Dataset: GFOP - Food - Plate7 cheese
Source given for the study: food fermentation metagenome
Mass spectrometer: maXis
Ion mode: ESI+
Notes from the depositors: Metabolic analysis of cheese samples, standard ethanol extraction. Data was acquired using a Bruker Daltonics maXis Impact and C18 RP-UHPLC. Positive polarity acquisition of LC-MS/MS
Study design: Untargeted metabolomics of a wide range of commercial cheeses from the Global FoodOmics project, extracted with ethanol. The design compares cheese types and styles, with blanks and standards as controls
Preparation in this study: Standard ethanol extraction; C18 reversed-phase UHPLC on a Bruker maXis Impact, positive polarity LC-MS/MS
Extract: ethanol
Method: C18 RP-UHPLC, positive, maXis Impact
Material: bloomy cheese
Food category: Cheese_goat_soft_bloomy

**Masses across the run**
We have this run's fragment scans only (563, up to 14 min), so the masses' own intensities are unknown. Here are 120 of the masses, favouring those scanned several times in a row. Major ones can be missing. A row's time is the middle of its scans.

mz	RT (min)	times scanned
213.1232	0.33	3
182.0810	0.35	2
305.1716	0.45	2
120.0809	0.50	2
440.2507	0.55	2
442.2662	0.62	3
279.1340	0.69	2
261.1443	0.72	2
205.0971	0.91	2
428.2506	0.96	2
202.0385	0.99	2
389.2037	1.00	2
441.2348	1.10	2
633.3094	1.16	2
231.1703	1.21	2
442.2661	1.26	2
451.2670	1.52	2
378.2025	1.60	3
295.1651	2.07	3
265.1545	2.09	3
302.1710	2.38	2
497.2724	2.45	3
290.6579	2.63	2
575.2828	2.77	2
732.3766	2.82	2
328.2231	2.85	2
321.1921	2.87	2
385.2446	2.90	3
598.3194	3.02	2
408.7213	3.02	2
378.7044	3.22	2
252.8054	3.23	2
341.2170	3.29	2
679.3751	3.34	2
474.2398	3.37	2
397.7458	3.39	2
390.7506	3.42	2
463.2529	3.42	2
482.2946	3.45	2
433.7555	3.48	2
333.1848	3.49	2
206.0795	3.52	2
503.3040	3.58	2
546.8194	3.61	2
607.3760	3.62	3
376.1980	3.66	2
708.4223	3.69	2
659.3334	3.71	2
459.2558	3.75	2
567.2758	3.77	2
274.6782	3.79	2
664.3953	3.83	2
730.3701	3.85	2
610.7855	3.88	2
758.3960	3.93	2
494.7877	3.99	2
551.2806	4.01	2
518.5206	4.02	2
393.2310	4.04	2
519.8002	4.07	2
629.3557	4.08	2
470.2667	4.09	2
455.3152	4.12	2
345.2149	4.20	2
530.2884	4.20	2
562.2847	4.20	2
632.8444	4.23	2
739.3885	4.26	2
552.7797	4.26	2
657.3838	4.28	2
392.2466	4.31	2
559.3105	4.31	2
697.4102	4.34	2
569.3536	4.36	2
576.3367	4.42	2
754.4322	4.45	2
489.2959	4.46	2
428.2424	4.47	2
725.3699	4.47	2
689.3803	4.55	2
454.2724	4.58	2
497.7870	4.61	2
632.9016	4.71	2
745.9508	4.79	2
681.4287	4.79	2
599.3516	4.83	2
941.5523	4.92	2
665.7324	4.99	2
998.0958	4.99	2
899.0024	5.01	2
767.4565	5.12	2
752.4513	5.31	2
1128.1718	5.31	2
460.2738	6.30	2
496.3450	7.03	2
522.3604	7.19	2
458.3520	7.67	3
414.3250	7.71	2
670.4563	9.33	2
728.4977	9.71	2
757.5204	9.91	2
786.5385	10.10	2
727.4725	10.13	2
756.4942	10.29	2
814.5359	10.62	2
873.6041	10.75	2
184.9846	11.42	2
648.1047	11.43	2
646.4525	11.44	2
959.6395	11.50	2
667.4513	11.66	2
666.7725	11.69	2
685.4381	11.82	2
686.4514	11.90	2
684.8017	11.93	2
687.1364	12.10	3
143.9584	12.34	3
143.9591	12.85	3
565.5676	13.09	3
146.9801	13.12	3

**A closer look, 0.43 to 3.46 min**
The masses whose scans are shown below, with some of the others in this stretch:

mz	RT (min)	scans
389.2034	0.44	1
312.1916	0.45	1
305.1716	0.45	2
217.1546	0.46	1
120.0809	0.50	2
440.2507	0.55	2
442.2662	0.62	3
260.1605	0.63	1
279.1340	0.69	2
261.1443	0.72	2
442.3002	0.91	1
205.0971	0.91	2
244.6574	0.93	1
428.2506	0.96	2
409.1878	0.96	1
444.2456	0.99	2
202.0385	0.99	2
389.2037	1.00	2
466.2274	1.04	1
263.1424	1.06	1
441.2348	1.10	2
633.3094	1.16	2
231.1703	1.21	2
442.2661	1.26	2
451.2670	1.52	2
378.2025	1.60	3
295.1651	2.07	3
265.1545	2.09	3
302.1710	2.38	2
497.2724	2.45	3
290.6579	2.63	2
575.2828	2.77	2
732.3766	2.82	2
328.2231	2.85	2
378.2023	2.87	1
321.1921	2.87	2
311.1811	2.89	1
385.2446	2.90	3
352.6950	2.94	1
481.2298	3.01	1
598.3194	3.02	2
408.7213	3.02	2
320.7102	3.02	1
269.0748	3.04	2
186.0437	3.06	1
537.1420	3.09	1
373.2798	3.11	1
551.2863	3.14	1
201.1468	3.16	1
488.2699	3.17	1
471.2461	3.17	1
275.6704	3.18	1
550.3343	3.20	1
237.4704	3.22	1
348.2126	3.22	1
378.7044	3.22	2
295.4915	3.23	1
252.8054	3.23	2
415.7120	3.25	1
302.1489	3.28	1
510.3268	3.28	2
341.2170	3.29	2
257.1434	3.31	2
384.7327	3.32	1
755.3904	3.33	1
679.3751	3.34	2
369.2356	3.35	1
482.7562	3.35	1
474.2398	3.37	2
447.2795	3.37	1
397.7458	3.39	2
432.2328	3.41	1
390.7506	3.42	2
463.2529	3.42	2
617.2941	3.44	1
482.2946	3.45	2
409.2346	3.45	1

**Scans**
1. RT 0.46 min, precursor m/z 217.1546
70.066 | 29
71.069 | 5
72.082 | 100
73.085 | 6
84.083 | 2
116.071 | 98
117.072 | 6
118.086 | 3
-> Best ion formula, uncertain: C10H21N2O3+. This spectrum alone may not be enough to confirm it. Confidence 0.73.
Possible structures for C10H20N2O3 [M+H]+ (probability):
- 10% Valylvaline, CC(C)C(N)C(=O)NC(C(=O)O)C(C)C
- 90% none of these
Peak assignments:
- 70.066 C4H8N+
- 116.071 C5H10NO2+

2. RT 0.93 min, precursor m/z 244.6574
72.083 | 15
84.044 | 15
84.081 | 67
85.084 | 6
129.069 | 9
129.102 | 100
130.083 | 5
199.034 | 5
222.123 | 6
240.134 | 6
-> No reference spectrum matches. Formula: undetermined.

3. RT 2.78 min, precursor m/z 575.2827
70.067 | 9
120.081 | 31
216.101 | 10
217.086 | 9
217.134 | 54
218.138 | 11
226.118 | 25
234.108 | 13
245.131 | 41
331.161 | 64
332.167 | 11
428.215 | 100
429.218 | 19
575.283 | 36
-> [M+H]+ of C27H38N6O8; probably NC(=O)CCC(NC(=O)C1CCCN1C(=O)C1CCCN1C(=O)C(N)Cc1ccccc1)C(=O)NC(CO)C(=O)O or a near isomer. Confidence 0.76. Class: Polypeptides.
Peak assignments:
- 120.081 C8H10N+
- 217.086 C13H13O3+
- 217.134 C13H17N2O+
- 226.118 C10H16N3O3+
- 331.161 C13H23N4O6+
- 428.215 C18H30N5O7+
- 575.283 precursor

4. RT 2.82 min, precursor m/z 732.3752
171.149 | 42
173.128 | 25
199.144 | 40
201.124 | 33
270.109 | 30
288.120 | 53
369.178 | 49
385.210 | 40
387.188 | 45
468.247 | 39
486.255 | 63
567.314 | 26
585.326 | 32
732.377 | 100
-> Ion C31H54N7O13+, likely [M+H]+ of C31H53N7O13; structure open. Confidence 0.79.
Possible structures for C31H53N7O13 [M+H]+ (probability):
- 17% CC(C)C(N)C(=O)NC(C(=O)NCC(=O)NC(CCC(=O)O)C(=O)NC(C(=O)NC(C(=O)NC(CCC(=O)O)C(=O)O)C(C)C)C(C)O)C(C)C (in silico)
- 83% none of these
Peak assignments:
- 171.149 C9H19N2O+
- 199.144 C10H19N2O2+
- 201.124 C9H17N2O3+
- 369.178 C16H25N4O6+
- 387.188 C16H27N4O7+
- 732.377 precursor

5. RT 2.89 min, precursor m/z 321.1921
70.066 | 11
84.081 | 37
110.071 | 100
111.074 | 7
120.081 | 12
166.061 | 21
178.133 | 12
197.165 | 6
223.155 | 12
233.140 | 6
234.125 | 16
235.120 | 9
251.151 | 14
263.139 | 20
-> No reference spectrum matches. Formula: undetermined. Low-mass fragments fit 120.081 C8H10N+, 110.071 C5H8N3+. Commonly read as 110.071 (histidine immonium), though other structures fit.

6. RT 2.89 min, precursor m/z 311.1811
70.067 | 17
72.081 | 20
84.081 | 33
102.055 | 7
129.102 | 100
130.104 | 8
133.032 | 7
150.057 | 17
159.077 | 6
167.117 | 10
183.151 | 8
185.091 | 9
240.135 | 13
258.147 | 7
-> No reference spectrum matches. Formula: undetermined. Low-mass fragments fit 102.055 C4H8NO2+, 84.081 C5H10N+. Commonly read as 84.081 (lysine or pipecolate immonium), though other structures fit.

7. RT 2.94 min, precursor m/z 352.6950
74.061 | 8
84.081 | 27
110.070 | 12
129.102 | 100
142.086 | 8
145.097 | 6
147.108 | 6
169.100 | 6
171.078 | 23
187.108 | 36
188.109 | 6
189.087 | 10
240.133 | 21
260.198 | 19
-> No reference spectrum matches. Formula: undetermined. Low-mass fragments fit 145.097 C6H13N2O2+, 142.086 C7H12NO2+, 129.102 C6H13N2O+, 84.081 C5H10N+, 74.061 C3H8NO+. Commonly read as 84.081 (lysine or pipecolate immonium), though other structures fit.

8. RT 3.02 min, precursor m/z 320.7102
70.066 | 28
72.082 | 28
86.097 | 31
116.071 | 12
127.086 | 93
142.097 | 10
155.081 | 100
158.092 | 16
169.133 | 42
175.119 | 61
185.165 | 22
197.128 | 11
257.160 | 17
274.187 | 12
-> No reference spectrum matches. Formula: undetermined. Low-mass fragments fit 116.071 C5H10NO2+, 86.097 C5H12N+. Commonly read as 86.097 (leucine or isoleucine immonium), though other structures fit.

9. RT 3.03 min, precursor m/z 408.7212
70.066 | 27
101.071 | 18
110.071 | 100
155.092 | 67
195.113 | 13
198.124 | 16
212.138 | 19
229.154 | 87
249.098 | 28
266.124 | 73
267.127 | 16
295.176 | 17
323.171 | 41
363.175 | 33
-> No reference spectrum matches. Formula: undetermined. Low-mass fragments fit 110.071 C5H8N3+, 101.071 C4H9N2O+, 70.066 C4H8N+. Commonly read as 110.071 (histidine immonium), 70.066 (proline immonium), though other structures fit.

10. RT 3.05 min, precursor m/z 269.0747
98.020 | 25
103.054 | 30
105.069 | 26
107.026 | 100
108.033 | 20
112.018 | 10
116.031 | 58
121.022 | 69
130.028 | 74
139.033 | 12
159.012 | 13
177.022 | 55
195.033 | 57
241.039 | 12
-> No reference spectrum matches. Formula: undetermined. Low-mass fragments fit 103.054 C8H7+.

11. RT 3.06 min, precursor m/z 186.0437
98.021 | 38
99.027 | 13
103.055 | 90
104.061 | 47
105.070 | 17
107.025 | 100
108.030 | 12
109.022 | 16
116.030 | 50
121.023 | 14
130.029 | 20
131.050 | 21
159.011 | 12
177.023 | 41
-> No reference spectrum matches. Formula: undetermined.

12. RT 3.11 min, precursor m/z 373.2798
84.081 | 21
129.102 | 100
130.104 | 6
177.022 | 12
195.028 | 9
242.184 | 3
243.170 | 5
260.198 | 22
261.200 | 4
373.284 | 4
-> Tentatively Lys-Ile-Leu, CCC(C)C(NC(=O)C(N)CCCCN)C(=O)NC(CC(C)C)C(=O)O or a related isomer (C18H36N4O4, [M+H]+). Confidence 0.52. Class: Polypeptides.
Peak assignments:
- 84.081 C5H10N+
- 129.102 C6H13N2O+
- 243.170 C12H23N2O3+
- 260.198 C12H26N3O3+
- 373.284 precursor

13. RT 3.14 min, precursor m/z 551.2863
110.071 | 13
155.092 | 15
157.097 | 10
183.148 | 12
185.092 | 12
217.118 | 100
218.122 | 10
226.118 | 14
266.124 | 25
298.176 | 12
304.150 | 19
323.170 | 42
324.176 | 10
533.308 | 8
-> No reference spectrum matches. Formula: undetermined. Low-mass fragments fit 157.097 C7H13N2O2+.

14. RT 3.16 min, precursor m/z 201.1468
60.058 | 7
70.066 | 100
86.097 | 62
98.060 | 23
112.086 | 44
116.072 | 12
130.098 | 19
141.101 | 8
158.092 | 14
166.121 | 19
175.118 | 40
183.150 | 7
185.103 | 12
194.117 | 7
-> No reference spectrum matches. Formula: undetermined. Low-mass fragments fit 158.092 C6H12N3O2+, 130.098 C5H12N3O+, 112.086 C5H10N3+.

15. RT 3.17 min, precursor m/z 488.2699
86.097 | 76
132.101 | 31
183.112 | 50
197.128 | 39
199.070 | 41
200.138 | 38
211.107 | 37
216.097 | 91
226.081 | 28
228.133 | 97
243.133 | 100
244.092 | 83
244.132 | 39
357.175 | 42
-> Ion C21H38N5O8+, likely [M+H]+ of C21H37N5O8; structure open. Confidence 0.74.
Peak assignments:
- 86.097 C5H12N+
- 183.112 C9H15N2O2+
- 197.128 C10H17N2O2+
- 199.070 C6H9N5O3+•
- 200.138 C9H18N3O2+
- 211.107 C10H15N2O3+
- 216.097 C8H14N3O4+
- 243.133 C11H19N2O4+
- 244.092 C9H14N3O5+

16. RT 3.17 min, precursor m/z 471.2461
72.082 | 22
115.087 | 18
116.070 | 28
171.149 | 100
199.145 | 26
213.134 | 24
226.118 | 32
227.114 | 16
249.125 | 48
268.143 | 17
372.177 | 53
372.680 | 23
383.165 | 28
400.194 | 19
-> Best ion formula, uncertain: C21H35N4O8+. This ion alone may not settle the call. Confidence 0.54.
Peak assignments:
- 115.087 C5H11N2O+
- 116.070 C5H10NO2+
- 171.149 C9H19N2O+
- 199.145 C10H19N2O2+
- 213.134 C9H17N4O2+
- 226.118 C10H16N3O3+
- 227.114 C9H15N4O3+
- 372.177 C16H26N3O7+ (C5H9NO lost)
- 400.194 C17H28N4O7+•

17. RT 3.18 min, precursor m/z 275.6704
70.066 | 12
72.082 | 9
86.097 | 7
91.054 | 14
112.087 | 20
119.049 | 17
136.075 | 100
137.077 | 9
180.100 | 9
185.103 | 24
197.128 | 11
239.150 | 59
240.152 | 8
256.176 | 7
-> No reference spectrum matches. Formula: undetermined.

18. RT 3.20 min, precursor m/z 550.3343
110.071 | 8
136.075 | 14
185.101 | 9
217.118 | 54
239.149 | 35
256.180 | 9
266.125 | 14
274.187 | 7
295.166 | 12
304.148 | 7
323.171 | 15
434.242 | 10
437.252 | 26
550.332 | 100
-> Best ion formula, uncertain: C26H44N7O6+. Confidence 0.52.
Peak assignments:
- 110.071 C5H8N3+
- 136.075 C8H10NO+
- 217.118 C9H17N2O4+
- 239.149 C10H23O6+
- 266.125 C11H16N5O3+
- 274.187 C11H24N5O3+
- 323.171 C15H23N4O4+
- 437.252 C20H33N6O5+
- 550.332 precursor

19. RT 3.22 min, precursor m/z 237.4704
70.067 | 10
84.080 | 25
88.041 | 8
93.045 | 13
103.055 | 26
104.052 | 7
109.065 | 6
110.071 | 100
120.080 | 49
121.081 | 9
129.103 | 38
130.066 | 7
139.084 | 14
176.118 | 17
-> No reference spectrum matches. Formula: undetermined.

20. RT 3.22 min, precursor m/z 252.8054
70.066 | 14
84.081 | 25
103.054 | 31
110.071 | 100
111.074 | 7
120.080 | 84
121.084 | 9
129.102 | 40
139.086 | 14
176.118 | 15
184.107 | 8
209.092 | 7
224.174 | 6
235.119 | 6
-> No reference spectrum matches. Formula: undetermined.

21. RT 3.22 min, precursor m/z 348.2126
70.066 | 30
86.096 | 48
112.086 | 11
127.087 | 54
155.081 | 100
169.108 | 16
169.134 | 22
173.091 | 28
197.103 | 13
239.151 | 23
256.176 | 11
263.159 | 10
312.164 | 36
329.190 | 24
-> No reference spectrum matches. Formula: undetermined. Low-mass fragments fit 169.134 C9H17N2O+, 169.108 C7H13N4O+, 127.087 C6H11N2O+, 86.096 C5H12N+. Commonly read as 86.096 (leucine or isoleucine immonium), though other structures fit.

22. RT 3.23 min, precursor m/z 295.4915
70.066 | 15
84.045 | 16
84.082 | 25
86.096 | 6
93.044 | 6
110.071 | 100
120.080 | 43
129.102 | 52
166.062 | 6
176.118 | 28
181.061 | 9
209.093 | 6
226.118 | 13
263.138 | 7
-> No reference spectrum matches. Formula: undetermined. Low-mass fragments fit 86.096 C5H12N+.

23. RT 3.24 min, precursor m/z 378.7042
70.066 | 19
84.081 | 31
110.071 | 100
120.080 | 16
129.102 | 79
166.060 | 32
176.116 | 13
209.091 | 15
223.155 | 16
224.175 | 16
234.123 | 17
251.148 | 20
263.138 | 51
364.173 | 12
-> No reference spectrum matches. Formula: undetermined. Low-mass fragments fit 120.080 C8H10N+, 110.071 C5H8N3+, 84.081 C5H10N+. Commonly read as 120.080 (phenylalanine immonium), 110.071 (histidine immonium), 84.081 (lysine or pipecolate immonium), though other structures fit.

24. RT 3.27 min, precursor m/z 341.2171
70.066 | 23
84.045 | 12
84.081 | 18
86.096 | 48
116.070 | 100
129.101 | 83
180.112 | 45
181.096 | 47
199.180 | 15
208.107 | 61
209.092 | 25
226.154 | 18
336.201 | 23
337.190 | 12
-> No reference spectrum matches. Formula: undetermined. Low-mass fragments fit 86.096 C5H12N+, 84.081 C5H10N+, 84.045 C4H6NO+. Commonly read as 86.096 (leucine or isoleucine immonium), 84.081 (lysine or pipecolate immonium), though other structures fit.

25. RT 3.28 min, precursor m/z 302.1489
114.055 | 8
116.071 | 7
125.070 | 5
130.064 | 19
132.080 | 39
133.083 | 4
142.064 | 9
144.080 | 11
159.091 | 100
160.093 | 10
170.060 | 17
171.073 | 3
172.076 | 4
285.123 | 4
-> [M+H]+ of C16H19N3O3; probably trp-pro, NC(Cc1c[nH]c2ccccc12)C(=O)N1CCCC1C(=O)O or a near isomer. Confidence 0.85. Class: Carboxylic acids and derivatives.
Peak assignments:
- 114.055 C5H8NO2+
- 116.071 C5H10NO2+
- 125.070 C6H9N2O+
- 130.064 C9H8N+
- 132.080 C9H10N+
- 142.064 C10H8N+
- 159.091 C10H11N2+
- 170.060 C11H8NO+

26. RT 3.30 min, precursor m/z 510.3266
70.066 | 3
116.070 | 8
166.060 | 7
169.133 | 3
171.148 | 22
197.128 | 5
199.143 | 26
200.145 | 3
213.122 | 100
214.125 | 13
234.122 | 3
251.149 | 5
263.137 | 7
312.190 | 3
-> [M+H]+ of C25H43N5O6; probably CC(C)C(N)C(=O)NC(C(=O)NC(C(=O)N1CCCC1C(=O)N1CCCC1C(=O)O)C(C)C)C(C)C or a near isomer. Confidence 0.77. Class: Polypeptides.
Peak assignments:
- 116.070 C5H10NO2+
- 197.128 C10H17N2O2+
- 199.143 C10H19N2O2+
- 213.122 C8H15N5O2+•

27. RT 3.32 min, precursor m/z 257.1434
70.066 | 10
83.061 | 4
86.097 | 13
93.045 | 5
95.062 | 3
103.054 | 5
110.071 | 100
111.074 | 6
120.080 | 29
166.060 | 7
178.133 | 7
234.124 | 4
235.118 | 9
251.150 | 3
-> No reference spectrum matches. Formula: undetermined. Low-mass fragments fit 110.071 C5H8N3+, 93.045 C5H5N2+, 86.097 C5H12N+. Commonly read as 110.071 (histidine immonium), though other structures fit.

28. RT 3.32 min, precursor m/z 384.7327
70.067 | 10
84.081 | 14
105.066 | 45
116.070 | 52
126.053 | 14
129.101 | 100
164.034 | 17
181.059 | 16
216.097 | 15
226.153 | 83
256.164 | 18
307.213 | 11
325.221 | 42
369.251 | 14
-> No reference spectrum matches. Formula: undetermined. Low-mass fragments fit 105.066 C3H9N2O2+, 84.081 C5H10N+.

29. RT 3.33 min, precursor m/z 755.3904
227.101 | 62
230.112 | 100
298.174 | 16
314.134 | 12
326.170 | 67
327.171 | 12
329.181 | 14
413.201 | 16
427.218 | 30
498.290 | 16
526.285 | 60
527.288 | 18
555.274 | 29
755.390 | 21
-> Ion C33H55N8O12+, likely [M+H]+ of C33H54N8O12; structure open. Confidence 0.88.
Peak assignments:
- 227.101 C8H13N5O3+•
- 230.112 C7H14N6O3+•
- 314.134 C13H20N3O6+
- 329.181 C13H29O9+
- 498.290 C22H44NO11+
- 526.285 C23H44NO12+
- 555.274 C19H39N8O11+
- 755.390 precursor

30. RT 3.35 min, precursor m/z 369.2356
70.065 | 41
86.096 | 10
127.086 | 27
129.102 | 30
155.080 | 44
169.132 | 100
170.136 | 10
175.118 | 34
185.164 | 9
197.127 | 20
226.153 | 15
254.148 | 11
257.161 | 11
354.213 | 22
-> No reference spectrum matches. Formula: undetermined. Low-mass fragments fit 129.102 C6H13N2O+, 86.096 C5H12N+, 70.065 C4H8N+. Commonly read as 70.065 (proline immonium), though other structures fit.

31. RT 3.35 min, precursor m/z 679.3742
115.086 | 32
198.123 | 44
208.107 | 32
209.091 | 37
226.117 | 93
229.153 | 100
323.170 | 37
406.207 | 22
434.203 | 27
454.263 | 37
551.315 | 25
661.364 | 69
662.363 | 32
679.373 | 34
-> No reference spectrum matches. Formula: undetermined. Neutral losses: H2O to 661.364. Low-mass fragments fit 115.086 C5H11N2O+.

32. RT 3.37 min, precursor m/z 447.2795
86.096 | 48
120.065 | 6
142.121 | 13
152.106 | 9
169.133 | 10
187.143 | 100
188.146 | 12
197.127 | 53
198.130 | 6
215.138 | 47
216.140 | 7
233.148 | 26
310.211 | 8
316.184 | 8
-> Ion formula C20H39N4O7+; adduct and structure open. This scan alone may not settle the call.

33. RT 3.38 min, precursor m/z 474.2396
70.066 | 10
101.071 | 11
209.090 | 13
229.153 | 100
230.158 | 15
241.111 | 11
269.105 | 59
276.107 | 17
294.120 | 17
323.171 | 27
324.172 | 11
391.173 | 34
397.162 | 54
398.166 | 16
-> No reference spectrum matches. Formula: undetermined. Low-mass fragments fit 101.071 C4H9N2O+.

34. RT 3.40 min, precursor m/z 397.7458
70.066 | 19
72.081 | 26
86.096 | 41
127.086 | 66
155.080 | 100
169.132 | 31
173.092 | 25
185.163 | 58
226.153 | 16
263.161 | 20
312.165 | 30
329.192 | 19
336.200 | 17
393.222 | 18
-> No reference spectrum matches. Formula: undetermined. Low-mass fragments fit 173.092 C7H13N2O3+, 86.096 C5H12N+. Commonly read as 86.096 (leucine or isoleucine immonium), though other structures fit.

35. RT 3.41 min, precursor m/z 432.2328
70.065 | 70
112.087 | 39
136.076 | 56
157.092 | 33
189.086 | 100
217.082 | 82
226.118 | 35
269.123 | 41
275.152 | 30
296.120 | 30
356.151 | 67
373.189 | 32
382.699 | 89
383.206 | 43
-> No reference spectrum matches. Formula: undetermined. Low-mass fragments fit 136.076 C8H10NO+, 112.087 C5H10N3+, 70.065 C4H8N+. Commonly read as 136.076 (tyrosine immonium), 70.065 (proline immonium), though other structures fit.

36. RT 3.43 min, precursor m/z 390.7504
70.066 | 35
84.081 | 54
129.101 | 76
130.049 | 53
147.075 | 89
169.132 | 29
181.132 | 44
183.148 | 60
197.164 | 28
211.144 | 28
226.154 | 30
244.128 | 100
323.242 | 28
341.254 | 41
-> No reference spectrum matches. Formula: undetermined. Low-mass fragments fit 130.049 C5H8NO3+, 84.081 C5H10N+, 70.066 C4H8N+. Commonly read as 84.081 (lysine or pipecolate immonium), 70.066 (proline immonium), though other structures fit.

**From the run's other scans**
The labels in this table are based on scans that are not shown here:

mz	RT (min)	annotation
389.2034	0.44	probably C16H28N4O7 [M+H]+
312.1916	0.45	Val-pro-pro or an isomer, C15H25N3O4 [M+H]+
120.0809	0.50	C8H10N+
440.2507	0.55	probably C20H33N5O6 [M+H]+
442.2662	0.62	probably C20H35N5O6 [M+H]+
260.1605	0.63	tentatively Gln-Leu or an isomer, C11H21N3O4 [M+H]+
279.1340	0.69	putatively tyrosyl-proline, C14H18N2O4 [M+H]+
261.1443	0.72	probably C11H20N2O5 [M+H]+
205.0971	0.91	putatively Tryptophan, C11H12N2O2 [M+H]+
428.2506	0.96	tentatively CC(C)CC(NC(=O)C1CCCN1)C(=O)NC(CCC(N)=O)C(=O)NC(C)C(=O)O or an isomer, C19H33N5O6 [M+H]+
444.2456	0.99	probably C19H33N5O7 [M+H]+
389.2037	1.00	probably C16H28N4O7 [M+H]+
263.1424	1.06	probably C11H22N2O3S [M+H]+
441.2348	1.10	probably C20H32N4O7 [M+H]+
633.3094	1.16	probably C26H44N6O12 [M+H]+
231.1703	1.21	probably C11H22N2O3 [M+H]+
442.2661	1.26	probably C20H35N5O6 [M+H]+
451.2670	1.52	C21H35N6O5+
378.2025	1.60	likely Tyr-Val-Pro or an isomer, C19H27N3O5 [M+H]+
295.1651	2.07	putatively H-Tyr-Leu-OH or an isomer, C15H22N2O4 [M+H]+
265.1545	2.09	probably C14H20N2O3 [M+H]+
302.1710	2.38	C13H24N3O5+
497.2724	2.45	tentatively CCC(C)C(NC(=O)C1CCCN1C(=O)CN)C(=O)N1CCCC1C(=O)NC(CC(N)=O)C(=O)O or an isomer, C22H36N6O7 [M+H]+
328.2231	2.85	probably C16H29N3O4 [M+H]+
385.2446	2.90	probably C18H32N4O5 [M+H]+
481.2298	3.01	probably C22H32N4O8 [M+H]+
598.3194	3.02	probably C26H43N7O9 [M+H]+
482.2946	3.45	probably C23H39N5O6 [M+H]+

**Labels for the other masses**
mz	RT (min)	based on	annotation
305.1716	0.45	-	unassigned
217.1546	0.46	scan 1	tentatively C10H21N2O3+
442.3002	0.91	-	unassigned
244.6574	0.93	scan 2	unassigned
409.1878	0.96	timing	probably [2M+H]+ of the molecule that gives 205.0971 (putatively Tryptophan)
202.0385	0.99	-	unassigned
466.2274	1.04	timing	probably [M+Na]+ of the molecule that gives 444.2456 (C19H33N5O7)
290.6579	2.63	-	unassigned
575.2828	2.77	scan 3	likely NC(=O)CCC(NC(=O)C1CCCN1C(=O)C1CCCN1C(=O)C(N)Cc1ccccc1)C(=O)NC(CO)C(=O)O or an isomer, C27H38N6O8 [M+H]+
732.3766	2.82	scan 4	probably C31H53N7O13 [M+H]+
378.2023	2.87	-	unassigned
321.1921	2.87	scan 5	unassigned
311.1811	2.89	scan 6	unassigned
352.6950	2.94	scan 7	unassigned
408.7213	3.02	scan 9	unassigned
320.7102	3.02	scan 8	unassigned
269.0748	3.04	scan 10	unassigned
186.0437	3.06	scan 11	unassigned
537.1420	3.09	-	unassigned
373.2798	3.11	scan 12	tentatively Lys-Ile-Leu or an isomer, C18H36N4O4 [M+H]+
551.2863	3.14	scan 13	unassigned
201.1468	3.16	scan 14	unassigned
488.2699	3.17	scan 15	probably C21H37N5O8 [M+H]+
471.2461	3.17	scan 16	tentatively C21H35N4O8+
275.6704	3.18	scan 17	unassigned
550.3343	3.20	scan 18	tentatively C26H44N7O6+
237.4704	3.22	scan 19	unassigned
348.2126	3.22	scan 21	unassigned
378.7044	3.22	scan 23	unassigned
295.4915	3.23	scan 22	unassigned
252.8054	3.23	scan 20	unassigned
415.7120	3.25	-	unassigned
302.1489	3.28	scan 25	likely trp-pro or an isomer, C16H19N3O3 [M+H]+
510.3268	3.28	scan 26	likely CC(C)C(N)C(=O)NC(C(=O)NC(C(=O)N1CCCC1C(=O)N1CCCC1C(=O)O)C(C)C)C(C)C or an isomer, C25H43N5O6 [M+H]+
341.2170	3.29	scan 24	unassigned
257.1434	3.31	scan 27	unassigned
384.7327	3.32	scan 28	unassigned
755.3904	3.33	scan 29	probably C33H54N8O12 [M+H]+
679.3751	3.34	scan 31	unassigned
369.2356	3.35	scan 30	unassigned
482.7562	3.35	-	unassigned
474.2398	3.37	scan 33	unassigned
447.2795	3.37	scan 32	probably C20H39N4O7+
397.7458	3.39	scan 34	unassigned
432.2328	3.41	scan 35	unassigned
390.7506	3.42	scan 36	unassigned
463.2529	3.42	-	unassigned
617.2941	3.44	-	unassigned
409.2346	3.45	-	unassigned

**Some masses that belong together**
- At 0.91 min, 2 masses probably come from one molecule, putatively Tryptophan (C11H12N2O2): 205.0971 [M+H]+ and 409.1878 [2M+H]+.
- At 0.99 min, 2 masses probably come from one molecule, C19H33N5O7: 444.2456 [M+H]+ and 466.2274 [M+Na]+.